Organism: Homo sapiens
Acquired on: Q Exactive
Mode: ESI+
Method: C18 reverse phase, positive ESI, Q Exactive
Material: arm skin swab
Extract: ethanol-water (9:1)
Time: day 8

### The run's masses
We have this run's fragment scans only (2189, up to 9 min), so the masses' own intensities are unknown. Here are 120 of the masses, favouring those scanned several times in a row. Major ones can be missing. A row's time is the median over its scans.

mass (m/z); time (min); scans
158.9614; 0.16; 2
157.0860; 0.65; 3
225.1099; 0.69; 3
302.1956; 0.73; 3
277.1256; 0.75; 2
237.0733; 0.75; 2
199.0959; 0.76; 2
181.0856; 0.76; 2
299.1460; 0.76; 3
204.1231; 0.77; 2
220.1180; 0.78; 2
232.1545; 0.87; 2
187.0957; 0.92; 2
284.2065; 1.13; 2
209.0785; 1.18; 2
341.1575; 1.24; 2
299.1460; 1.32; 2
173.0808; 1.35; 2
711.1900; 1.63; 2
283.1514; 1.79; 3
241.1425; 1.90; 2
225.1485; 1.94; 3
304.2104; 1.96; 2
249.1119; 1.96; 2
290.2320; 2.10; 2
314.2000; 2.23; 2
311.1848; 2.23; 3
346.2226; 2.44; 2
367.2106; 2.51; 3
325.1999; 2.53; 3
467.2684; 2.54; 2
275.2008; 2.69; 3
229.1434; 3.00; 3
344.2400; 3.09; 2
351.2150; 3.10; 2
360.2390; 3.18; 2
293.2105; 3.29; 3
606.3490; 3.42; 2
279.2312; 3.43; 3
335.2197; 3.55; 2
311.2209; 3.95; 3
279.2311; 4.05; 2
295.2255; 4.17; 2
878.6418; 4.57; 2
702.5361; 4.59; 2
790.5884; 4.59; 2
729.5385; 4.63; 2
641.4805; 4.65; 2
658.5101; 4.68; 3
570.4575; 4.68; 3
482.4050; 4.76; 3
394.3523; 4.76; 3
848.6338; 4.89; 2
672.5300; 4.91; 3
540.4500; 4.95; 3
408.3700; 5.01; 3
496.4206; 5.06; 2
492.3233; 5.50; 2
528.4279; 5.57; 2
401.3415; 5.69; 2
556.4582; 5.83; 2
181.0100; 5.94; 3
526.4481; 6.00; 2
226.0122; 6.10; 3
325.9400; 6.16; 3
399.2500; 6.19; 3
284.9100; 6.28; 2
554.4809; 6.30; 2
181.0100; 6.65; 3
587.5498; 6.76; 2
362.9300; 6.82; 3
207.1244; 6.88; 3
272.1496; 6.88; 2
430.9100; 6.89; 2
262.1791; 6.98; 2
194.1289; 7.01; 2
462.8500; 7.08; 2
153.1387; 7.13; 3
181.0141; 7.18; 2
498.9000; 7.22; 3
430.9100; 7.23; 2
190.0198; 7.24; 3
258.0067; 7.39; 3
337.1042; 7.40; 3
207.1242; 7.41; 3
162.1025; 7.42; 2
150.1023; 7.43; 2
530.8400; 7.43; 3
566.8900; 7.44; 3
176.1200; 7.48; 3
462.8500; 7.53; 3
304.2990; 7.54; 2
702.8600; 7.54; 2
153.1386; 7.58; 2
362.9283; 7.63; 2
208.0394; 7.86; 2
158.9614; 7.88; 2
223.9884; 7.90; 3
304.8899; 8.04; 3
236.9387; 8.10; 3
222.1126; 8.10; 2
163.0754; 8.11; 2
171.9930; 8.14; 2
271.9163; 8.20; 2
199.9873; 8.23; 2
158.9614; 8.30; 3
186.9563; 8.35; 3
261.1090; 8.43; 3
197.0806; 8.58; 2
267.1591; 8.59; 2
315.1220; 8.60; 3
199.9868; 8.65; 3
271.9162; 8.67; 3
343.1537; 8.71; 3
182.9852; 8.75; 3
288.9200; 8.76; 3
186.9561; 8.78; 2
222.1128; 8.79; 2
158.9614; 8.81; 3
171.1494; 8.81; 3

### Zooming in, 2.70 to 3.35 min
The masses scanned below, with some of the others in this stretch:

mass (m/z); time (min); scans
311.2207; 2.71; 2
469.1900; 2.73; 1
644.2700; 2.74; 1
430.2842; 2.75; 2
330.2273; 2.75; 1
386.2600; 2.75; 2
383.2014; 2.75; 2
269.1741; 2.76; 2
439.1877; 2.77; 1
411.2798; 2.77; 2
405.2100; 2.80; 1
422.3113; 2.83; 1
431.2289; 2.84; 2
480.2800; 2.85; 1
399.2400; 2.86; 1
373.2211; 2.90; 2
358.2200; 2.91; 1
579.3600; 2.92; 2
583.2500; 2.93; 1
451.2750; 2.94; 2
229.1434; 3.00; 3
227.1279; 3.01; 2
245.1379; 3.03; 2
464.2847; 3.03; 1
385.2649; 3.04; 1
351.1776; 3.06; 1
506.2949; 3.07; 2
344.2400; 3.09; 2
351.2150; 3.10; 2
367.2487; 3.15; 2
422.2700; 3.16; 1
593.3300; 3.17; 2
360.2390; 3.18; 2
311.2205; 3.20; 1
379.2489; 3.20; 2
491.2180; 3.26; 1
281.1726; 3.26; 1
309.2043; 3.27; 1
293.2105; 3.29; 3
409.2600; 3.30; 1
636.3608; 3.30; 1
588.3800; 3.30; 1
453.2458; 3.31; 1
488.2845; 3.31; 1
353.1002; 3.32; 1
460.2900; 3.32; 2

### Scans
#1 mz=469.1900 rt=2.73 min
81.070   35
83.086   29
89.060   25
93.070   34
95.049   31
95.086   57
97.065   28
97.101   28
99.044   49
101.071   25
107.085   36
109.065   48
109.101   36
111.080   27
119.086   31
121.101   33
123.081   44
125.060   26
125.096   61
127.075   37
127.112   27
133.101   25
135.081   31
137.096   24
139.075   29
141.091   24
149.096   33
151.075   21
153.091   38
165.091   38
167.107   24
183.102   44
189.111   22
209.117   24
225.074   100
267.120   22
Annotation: Ion formula probably C22H30NO10+. What was isolated is the M+1 isotope of that ion.

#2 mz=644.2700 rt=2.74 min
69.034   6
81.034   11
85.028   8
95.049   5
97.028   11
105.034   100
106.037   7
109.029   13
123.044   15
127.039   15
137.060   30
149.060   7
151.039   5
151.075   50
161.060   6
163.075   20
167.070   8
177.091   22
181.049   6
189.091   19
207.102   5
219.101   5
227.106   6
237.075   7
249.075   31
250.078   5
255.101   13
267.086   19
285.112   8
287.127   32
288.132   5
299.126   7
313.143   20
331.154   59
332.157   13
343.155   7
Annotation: The ion is C33H42NO12+.
Assigned peaks: m/z 343.155 C20H23O5+; m/z 331.154 C19H23O5+; m/z 313.143 C19H21O4+; m/z 299.126 C18H19O4+; m/z 287.127 C17H19O4+; m/z 285.112 C17H17O4+; m/z 267.086 C13H15O6+; m/z 255.101 C16H15O3+; m/z 249.075 C13H13O5+; m/z 237.075 C12H13O5+; m/z 227.106 C15H15O2+; m/z 219.101 C13H15O3+; m/z 207.102 C12H15O3+; m/z 189.091 C12H13O2+; m/z 181.049 C9H9O4+; m/z 177.091 C11H13O2+; m/z 167.070 C9H11O3+; m/z 163.075 C10H11O2+; m/z 161.060 C10H9O2+; m/z 151.075 C9H11O2+; m/z 151.039 C8H7O3+; m/z 149.060 C9H9O2+; m/z 137.060 C8H9O2+; m/z 127.039 C6H7O3+; m/z 123.044 C7H7O2+; m/z 109.029 C6H5O2+; m/z 105.034 C7H5O+; m/z 97.028 C5H5O2+; m/z 95.049 C6H7O+; m/z 85.028 C4H5O2+; m/z 81.034 C5H5O+; m/z 69.034 C4H5O+

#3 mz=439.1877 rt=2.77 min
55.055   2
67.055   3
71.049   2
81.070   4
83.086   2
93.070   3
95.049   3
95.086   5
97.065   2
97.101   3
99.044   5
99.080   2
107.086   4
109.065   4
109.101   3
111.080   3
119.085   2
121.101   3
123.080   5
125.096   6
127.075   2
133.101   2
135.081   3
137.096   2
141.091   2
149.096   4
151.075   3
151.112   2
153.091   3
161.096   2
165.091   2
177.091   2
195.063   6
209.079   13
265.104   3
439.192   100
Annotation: By mass alone: 133.101 C10H13+, 119.085 C9H11+, 109.101 C8H13+, 107.086 C8H11+, 97.101 C7H13+, 95.086 C7H11+, 93.070 C7H9+, 83.086 C6H11+, 81.070 C6H9+, 71.049 C4H7O+, 67.055 C5H7+, 55.055 C4H7+. No formula scored well. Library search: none.

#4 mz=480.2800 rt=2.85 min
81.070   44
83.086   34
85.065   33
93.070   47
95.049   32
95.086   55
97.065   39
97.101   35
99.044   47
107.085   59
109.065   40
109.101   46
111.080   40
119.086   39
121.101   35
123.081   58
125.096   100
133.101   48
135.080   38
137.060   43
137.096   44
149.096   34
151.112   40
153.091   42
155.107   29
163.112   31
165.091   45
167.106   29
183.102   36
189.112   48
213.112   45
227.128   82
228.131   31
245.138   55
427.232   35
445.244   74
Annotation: Likely formula C22H38O10 ([M+NH4]+, ion C22H42NO10+).
Assigned peaks: m/z 445.244 C22H37O9+; m/z 427.232 C22H35O8+; m/z 245.138 C12H21O5+; m/z 227.128 C12H19O4+; m/z 213.112 C11H17O4+; m/z 189.112 C9H17O4+; m/z 183.102 C10H15O3+; m/z 167.106 C10H15O2+; m/z 165.091 C10H13O2+; m/z 163.112 C11H15O+; m/z 155.107 C9H15O2+; m/z 153.091 C9H13O2+; m/z 151.112 C10H15O+; m/z 149.096 C10H13O+; m/z 137.096 C9H13O+; m/z 137.060 C8H9O2+; m/z 135.080 C9H11O+; m/z 133.101 C10H13+; m/z 119.086 C9H11+; m/z 111.080 C7H11O+; m/z 109.101 C8H13+; m/z 109.065 C7H9O+; m/z 107.085 C8H11+; m/z 99.044 C5H7O2+; m/z 97.101 C7H13+; m/z 97.065 C6H9O+; m/z 95.086 C7H11+; m/z 95.049 C6H7O+; m/z 93.070 C7H9+; m/z 85.065 C5H9O+; m/z 83.086 C6H11+; m/z 81.070 C6H9+

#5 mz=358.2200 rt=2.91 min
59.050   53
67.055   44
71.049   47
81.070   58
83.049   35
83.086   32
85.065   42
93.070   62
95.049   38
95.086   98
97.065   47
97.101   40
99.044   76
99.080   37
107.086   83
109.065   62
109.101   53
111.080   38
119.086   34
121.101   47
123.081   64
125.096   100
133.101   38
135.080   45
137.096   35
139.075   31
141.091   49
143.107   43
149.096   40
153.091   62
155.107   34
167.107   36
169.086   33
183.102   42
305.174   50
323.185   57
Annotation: Likely formula C18H28O6 ([M+NH4]+, ion C18H32NO6+).
Assigned peaks: m/z 323.185 C18H27O5+; m/z 305.174 C18H25O4+; m/z 183.102 C10H15O3+; m/z 169.086 C9H13O3+; m/z 167.107 C10H15O2+; m/z 155.107 C9H15O2+; m/z 153.091 C9H13O2+; m/z 149.096 C10H13O+; m/z 143.107 C8H15O2+; m/z 141.091 C8H13O2+; m/z 139.075 C8H11O2+; m/z 137.096 C9H13O+; m/z 135.080 C9H11O+; m/z 133.101 C10H13+; m/z 119.086 C9H11+; m/z 111.080 C7H11O+; m/z 109.101 C8H13+; m/z 109.065 C7H9O+; m/z 107.086 C8H11+; m/z 99.080 C6H11O+; m/z 99.044 C5H7O2+; m/z 97.101 C7H13+; m/z 97.065 C6H9O+; m/z 95.086 C7H11+; m/z 95.049 C6H7O+; m/z 93.070 C7H9+; m/z 85.065 C5H9O+; m/z 83.086 C6H11+; m/z 83.049 C5H7O+; m/z 81.070 C6H9+; m/z 71.049 C4H7O+; m/z 67.055 C5H7+; m/z 59.050 C3H7O+

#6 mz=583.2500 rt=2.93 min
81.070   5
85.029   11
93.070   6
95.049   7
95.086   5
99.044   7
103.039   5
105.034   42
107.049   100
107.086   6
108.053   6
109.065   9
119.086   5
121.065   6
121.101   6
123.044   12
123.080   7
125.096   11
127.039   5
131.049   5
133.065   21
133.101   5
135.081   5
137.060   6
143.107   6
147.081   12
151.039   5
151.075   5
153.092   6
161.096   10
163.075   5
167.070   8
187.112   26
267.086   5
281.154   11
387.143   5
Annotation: By mass alone: 107.086 C8H11+, 93.070 C7H9+, 85.029 C4H5O2+, 81.070 C6H9+. Tentative formulas, best first: C32H39O10+ 0.09. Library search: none.

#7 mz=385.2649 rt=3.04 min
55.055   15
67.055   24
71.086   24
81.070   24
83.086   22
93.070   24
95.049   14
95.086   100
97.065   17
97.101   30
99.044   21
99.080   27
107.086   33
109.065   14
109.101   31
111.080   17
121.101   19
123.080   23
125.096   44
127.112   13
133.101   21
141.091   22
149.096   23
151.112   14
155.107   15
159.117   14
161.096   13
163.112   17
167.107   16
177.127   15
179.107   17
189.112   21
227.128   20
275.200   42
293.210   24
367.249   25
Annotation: By mass alone: 159.117 C12H15+, 133.101 C10H13+, 109.101 C8H13+, 107.086 C8H11+, 97.101 C7H13+, 95.086 C7H11+, 93.070 C7H9+, 83.086 C6H11+, 81.070 C6H9+, 71.086 C5H11+, 67.055 C5H7+, 55.055 C4H7+. No formula scored well. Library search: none.

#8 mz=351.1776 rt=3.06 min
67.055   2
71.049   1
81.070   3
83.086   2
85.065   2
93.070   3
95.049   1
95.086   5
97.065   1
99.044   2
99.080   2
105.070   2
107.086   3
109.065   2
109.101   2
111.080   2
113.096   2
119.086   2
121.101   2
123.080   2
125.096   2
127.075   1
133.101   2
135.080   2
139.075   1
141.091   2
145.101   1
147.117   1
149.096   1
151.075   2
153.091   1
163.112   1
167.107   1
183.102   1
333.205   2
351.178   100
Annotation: Likely formula C17H28O6 ([M+Na]+, ion C17H28NaO6+). This ion alone may not settle the call.
Assigned peaks: m/z 351.178 C17H28NaO6+ (precursor); m/z 183.102 C10H15O3+; m/z 167.107 C10H15O2+; m/z 163.112 C11H15O+; m/z 153.091 C9H13O2+; m/z 151.075 C9H11O2+; m/z 149.096 C10H13O+; m/z 147.117 C11H15+; m/z 145.101 C11H13+; m/z 141.091 C8H13O2+; m/z 139.075 C8H11O2+; m/z 135.080 C9H11O+; m/z 133.101 C10H13+; m/z 127.075 C7H11O2+; m/z 119.086 C9H11+; m/z 113.096 C7H13O+; m/z 111.080 C7H11O+; m/z 109.101 C8H13+; m/z 109.065 C7H9O+; m/z 107.086 C8H11+; m/z 105.070 C8H9+; m/z 99.080 C6H11O+; m/z 99.044 C5H7O2+; m/z 97.065 C6H9O+; m/z 95.086 C7H11+; m/z 95.049 C6H7O+; m/z 93.070 C7H9+; m/z 85.065 C5H9O+; m/z 83.086 C6H11+; m/z 81.070 C6H9+; m/z 71.049 C4H7O+; m/z 67.055 C5H7+

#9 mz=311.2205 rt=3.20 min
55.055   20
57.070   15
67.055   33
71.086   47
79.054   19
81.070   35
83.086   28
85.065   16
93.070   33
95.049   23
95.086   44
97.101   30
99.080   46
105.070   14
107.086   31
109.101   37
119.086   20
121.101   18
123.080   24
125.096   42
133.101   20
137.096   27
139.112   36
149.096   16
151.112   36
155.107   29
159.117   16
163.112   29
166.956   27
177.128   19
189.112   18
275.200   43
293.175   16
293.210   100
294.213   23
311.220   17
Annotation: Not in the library, but it fragments like FA 18:2;O offset by +13.9793 = +O -H2. So [M+H]+ of C18H30O4. The scaffold is a hypothesis.
Assigned peaks: m/z 311.220 C18H31O4+ (precursor); m/z 293.210 C18H29O3+; m/z 275.200 C18H27O2+; m/z 189.112 C9H17O4+; m/z 177.128 C12H17O+; m/z 163.112 C11H15O+; m/z 159.117 C12H15+; m/z 151.112 C10H15O+; m/z 149.096 C10H13O+; m/z 139.112 C9H15O+; m/z 137.096 C9H13O+; m/z 133.101 C10H13+; m/z 119.086 C9H11+; m/z 109.101 C8H13+; m/z 107.086 C8H11+; m/z 105.070 C8H9+; m/z 99.080 C6H11O+; m/z 97.101 C7H13+; m/z 95.086 C7H11+; m/z 95.049 C6H7O+; m/z 93.070 C7H9+; m/z 85.065 C5H9O+; m/z 83.086 C6H11+; m/z 81.070 C6H9+; m/z 79.054 C6H7+; m/z 71.086 C5H11+; m/z 67.055 C5H7+; m/z 57.070 C4H9+; m/z 55.055 C4H7+

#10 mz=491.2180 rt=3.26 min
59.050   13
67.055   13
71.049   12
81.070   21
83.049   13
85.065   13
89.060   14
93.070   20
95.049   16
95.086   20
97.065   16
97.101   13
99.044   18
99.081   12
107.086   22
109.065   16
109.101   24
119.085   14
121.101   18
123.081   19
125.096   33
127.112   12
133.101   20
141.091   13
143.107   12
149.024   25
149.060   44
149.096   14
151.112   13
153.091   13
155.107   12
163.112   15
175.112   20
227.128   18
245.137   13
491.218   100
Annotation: By mass alone: 133.101 C10H13+, 119.085 C9H11+, 109.101 C8H13+, 107.086 C8H11+, 97.101 C7H13+, 95.086 C7H11+, 93.070 C7H9+, 89.060 C4H9O2+, 81.070 C6H9+, 71.049 C4H7O+, 67.055 C5H7+, 59.050 C3H7O+. Tentative formulas, best first: C28H31N2O6+ 0.12. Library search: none.

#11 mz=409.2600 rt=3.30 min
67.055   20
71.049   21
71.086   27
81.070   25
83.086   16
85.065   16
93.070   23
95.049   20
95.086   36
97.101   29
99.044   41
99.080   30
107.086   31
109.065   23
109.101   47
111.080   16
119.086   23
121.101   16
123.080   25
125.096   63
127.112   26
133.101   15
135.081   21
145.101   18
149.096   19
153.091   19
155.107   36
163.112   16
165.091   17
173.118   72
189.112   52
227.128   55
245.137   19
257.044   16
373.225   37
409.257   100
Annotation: By mass alone: 163.112 C11H15O+, 145.101 C11H13+, 133.101 C10H13+, 119.086 C9H11+, 109.101 C8H13+, 107.086 C8H11+, 97.101 C7H13+, 95.086 C7H11+, 93.070 C7H9+, 83.086 C6H11+, 81.070 C6H9+, 71.086 C5H11+, 71.049 C4H7O+, 67.055 C5H7+. Tentative formulas, best first: C23H37O6+ 0.26. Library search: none.

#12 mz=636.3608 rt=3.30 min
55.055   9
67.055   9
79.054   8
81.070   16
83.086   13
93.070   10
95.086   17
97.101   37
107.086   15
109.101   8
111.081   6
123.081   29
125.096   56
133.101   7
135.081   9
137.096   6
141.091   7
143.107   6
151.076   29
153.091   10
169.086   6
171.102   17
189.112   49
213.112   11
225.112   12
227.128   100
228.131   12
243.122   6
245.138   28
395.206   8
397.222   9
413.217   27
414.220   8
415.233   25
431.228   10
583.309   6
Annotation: Ion formula probably C30H54NO13+.
Assigned peaks: m/z 583.309 C30H47O11+; m/z 431.228 C21H35O9+; m/z 415.233 C21H35O8+; m/z 413.217 C21H33O8+; m/z 397.222 C21H33O7+; m/z 245.138 C12H21O5+; m/z 243.122 C12H19O5+; m/z 227.128 C12H19O4+; m/z 225.112 C12H17O4+; m/z 213.112 C11H17O4+; m/z 189.112 C9H17O4+; m/z 171.102 C9H15O3+; m/z 169.086 C9H13O3+; m/z 153.091 C9H13O2+; m/z 151.076 C9H11O2+; m/z 143.107 C8H15O2+; m/z 141.091 C8H13O2+; m/z 137.096 C9H13O+; m/z 135.081 C9H11O+; m/z 133.101 C10H13+; m/z 111.081 C7H11O+; m/z 109.101 C8H13+; m/z 107.086 C8H11+; m/z 97.101 C7H13+; m/z 95.086 C7H11+; m/z 93.070 C7H9+; m/z 83.086 C6H11+; m/z 81.070 C6H9+; m/z 79.054 C6H7+; m/z 67.055 C5H7+; m/z 55.055 C4H7+

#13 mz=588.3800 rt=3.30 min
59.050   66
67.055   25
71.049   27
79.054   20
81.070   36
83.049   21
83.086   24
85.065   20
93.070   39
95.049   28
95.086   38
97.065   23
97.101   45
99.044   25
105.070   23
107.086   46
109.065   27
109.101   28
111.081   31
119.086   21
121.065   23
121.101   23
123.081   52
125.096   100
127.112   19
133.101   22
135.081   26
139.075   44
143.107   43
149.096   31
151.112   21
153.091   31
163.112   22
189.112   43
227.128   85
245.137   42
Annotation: By mass alone: 133.101 C10H13+, 119.086 C9H11+, 109.101 C8H13+, 107.086 C8H11+, 105.070 C8H9+, 97.101 C7H13+, 95.086 C7H11+, 93.070 C7H9+, 83.086 C6H11+, 81.070 C6H9+, 79.054 C6H7+, 71.049 C4H7O+, 67.055 C5H7+, 59.050 C3H7O+. Tentative formulas, best first: C34H55NO5P+ 0.13. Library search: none.

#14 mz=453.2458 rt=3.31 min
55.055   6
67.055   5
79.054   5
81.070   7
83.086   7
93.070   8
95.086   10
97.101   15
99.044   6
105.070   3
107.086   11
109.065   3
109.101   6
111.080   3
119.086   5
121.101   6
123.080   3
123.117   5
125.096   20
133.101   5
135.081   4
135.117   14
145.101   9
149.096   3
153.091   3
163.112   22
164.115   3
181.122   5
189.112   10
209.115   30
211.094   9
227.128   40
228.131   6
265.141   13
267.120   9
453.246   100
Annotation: Possibly a dimer of the ion at 227.128. By mass alone: 145.101 C11H13+, 135.117 C10H15+, 133.101 C10H13+, 123.117 C9H15+, 119.086 C9H11+, 109.101 C8H13+, 107.086 C8H11+, 105.070 C8H9+, 97.101 C7H13+, 95.086 C7H11+, 93.070 C7H9+, 83.086 C6H11+, 81.070 C6H9+, 79.054 C6H7+, 67.055 C5H7+, 55.055 C4H7+. Tentative formulas, best first: C22H38NaO8+ 0.13. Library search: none.

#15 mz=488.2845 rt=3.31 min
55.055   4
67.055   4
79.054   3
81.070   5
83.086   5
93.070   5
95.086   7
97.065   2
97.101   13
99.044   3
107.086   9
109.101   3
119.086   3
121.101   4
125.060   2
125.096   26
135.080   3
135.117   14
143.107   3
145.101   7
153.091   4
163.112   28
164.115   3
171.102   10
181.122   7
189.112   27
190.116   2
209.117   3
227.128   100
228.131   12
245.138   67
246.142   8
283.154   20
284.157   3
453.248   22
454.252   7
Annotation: Ion formula probably C24H42NO9+. This ion alone may not settle the call.
Assigned peaks: m/z 453.248 C24H37O8+; m/z 283.154 C15H23O5+; m/z 245.138 C12H21O5+; m/z 227.128 C12H19O4+; m/z 189.112 C9H17O4+; m/z 181.122 C11H17O2+; m/z 171.102 C9H15O3+; m/z 163.112 C11H15O+; m/z 145.101 C11H13+; m/z 135.117 C10H15+; m/z 107.086 C8H11+; m/z 97.101 C7H13+; m/z 95.086 C7H11+; m/z 93.070 C7H9+; m/z 83.086 C6H11+; m/z 81.070 C6H9+; m/z 67.055 C5H7+

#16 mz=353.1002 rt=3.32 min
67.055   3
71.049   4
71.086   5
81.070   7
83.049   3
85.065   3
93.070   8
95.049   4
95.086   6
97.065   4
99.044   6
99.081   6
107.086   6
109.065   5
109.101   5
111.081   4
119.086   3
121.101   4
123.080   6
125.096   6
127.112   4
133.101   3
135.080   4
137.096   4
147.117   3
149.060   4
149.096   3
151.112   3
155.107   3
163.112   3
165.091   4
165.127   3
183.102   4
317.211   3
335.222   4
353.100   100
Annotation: Likely formula C18H18O6 ([M+Na]+, ion C18H18NaO6+). This scan alone may not settle the call.
Assigned peaks: m/z 353.100 C18H18NaO6+ (precursor); m/z 183.102 C10H15O3+; m/z 165.091 C10H13O2+; m/z 163.112 C11H15O+; m/z 151.112 C10H15O+; m/z 149.096 C10H13O+; m/z 149.060 C9H9O2+; m/z 147.117 C11H15+; m/z 137.096 C9H13O+; m/z 135.080 C9H11O+; m/z 133.101 C10H13+; m/z 119.086 C9H11+; m/z 111.081 C7H11O+; m/z 109.101 C8H13+; m/z 109.065 C7H9O+; m/z 107.086 C8H11+; m/z 99.081 C6H11O+; m/z 99.044 C5H7O2+; m/z 97.065 C6H9O+; m/z 95.086 C7H11+; m/z 95.049 C6H7O+; m/z 93.070 C7H9+; m/z 85.065 C5H9O+; m/z 83.049 C5H7O+; m/z 81.070 C6H9+; m/z 71.086 C5H11+; m/z 71.049 C4H7O+; m/z 67.055 C5H7+

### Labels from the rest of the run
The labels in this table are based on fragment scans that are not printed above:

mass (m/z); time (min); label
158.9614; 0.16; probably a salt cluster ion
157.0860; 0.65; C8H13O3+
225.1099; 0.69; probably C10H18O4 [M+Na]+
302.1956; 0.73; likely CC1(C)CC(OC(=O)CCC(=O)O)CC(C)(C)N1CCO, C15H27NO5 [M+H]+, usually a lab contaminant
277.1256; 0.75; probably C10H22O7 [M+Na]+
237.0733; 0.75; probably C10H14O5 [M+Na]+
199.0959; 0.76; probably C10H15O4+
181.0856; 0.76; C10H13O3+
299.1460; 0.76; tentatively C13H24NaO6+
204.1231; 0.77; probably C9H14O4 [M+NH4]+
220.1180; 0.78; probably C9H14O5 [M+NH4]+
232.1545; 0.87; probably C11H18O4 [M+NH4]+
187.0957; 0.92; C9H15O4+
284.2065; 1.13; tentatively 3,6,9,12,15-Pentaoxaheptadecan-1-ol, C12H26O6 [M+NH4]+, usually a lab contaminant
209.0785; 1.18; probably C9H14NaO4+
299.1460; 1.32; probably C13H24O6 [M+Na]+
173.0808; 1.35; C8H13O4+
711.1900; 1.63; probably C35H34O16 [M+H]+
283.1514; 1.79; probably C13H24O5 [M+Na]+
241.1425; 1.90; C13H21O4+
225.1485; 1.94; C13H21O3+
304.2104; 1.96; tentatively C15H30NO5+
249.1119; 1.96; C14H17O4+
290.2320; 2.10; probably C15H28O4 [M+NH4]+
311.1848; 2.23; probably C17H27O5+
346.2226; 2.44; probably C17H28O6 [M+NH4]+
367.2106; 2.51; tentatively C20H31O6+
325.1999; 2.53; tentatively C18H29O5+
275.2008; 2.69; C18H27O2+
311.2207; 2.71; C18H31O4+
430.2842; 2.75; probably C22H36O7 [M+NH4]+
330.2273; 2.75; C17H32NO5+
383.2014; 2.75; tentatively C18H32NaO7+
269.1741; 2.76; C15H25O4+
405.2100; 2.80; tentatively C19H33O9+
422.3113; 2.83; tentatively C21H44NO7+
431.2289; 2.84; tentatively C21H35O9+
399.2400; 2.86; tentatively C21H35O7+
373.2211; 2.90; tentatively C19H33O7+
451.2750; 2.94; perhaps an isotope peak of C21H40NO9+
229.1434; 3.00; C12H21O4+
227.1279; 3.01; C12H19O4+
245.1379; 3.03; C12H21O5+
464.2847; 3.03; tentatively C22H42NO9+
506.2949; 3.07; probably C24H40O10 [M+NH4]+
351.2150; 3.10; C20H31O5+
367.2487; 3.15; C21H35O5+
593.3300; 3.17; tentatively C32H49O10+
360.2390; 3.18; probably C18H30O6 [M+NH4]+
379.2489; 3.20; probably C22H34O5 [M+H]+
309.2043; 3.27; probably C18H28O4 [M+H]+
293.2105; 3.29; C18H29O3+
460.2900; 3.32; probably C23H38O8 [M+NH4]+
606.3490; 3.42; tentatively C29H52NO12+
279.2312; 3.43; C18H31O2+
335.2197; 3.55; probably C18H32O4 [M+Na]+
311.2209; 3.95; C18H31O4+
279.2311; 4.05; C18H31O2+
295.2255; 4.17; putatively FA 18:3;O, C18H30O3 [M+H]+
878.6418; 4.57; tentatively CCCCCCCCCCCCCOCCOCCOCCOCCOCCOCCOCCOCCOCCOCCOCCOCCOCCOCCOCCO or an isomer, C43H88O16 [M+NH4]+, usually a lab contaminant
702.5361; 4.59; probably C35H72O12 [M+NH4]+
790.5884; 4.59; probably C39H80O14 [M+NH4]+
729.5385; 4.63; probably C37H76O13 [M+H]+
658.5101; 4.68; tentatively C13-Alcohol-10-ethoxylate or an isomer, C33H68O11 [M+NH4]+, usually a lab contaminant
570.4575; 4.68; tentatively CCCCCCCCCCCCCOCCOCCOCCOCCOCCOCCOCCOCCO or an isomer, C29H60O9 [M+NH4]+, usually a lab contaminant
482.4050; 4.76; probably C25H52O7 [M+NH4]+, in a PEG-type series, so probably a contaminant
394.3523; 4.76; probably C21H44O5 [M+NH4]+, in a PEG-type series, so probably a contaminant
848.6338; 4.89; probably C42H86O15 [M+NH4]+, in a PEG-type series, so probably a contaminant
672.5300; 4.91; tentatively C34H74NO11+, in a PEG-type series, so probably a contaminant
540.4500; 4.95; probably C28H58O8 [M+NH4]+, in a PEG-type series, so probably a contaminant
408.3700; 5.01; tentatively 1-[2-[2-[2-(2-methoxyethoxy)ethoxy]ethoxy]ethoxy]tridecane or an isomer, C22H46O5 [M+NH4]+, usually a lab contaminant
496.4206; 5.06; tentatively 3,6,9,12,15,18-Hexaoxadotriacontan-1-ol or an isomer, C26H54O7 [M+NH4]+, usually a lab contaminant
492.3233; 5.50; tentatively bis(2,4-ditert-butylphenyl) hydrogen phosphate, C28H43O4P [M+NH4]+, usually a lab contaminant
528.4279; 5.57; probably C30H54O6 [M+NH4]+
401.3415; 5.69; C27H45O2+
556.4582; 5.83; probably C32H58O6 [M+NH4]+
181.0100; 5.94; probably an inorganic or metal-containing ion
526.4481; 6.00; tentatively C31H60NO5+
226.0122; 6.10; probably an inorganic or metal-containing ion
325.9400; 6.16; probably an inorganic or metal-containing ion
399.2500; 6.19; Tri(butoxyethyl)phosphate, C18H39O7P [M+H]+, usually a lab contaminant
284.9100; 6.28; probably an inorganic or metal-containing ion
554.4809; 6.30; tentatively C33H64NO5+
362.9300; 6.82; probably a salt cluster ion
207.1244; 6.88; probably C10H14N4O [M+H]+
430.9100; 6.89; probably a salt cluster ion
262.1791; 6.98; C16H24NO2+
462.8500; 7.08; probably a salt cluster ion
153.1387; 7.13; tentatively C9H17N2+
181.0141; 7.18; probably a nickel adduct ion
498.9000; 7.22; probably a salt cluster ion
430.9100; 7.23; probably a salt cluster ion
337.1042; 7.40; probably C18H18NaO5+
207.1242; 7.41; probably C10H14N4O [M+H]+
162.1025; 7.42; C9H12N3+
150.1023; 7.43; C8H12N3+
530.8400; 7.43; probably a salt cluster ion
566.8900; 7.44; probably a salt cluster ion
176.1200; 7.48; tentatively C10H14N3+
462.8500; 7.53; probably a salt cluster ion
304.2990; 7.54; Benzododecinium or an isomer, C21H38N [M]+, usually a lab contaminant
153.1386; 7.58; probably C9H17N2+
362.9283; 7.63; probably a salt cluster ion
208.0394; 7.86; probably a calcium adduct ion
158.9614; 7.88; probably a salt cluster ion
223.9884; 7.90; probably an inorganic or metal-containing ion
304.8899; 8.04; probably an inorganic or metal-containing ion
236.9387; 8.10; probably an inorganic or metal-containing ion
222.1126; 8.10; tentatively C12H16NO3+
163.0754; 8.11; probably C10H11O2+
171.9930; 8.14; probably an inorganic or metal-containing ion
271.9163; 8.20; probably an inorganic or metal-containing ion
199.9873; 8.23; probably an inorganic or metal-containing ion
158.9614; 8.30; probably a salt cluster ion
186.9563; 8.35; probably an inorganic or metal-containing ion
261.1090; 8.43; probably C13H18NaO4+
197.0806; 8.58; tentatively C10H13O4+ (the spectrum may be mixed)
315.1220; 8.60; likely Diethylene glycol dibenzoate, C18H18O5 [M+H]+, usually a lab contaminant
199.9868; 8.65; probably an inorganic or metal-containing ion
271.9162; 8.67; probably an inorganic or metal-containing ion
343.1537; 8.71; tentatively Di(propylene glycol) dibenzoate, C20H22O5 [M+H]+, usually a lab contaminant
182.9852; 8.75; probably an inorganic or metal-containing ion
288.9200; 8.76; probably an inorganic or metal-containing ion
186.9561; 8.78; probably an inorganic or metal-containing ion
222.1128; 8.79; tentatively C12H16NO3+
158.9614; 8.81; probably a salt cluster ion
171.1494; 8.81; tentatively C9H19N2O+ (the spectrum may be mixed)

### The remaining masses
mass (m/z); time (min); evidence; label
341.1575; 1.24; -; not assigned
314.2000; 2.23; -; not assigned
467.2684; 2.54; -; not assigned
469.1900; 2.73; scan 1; perhaps an isotope peak of C22H30NO10+
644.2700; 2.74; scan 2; C33H42NO12+
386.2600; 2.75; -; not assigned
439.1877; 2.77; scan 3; not assigned
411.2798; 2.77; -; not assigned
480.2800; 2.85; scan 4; probably C22H38O10 [M+NH4]+
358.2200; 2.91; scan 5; probably C18H28O6 [M+NH4]+
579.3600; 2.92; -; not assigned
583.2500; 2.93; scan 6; not assigned
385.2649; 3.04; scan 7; not assigned
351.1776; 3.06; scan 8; probably C17H28O6 [M+Na]+
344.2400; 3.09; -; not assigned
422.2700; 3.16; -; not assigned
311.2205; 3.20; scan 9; probably C18H30O4 [M+H]+
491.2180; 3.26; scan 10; not assigned
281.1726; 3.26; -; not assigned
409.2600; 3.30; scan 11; not assigned
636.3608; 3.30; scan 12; tentatively C30H54NO13+
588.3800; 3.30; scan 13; not assigned
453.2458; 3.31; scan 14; not assigned
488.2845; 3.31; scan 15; tentatively C24H42NO9+
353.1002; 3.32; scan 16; probably C18H18O6 [M+Na]+
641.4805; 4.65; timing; probably [M+H]+ of the molecule that gives 658.5101 (tentatively C13-Alcohol-10-ethoxylate or an isomer), usually a lab contaminant
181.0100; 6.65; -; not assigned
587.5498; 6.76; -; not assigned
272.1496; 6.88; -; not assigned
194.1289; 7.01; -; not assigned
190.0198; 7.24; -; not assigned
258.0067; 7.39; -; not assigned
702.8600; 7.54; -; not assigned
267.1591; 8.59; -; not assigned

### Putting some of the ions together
- At 4.68 min, 2 masses probably come from one molecule, tentatively C13-Alcohol-10-ethoxylate or an isomer (C33H68O11), usually a lab contaminant: 658.5101 [M+NH4]+ and 641.4805 [M+H]+.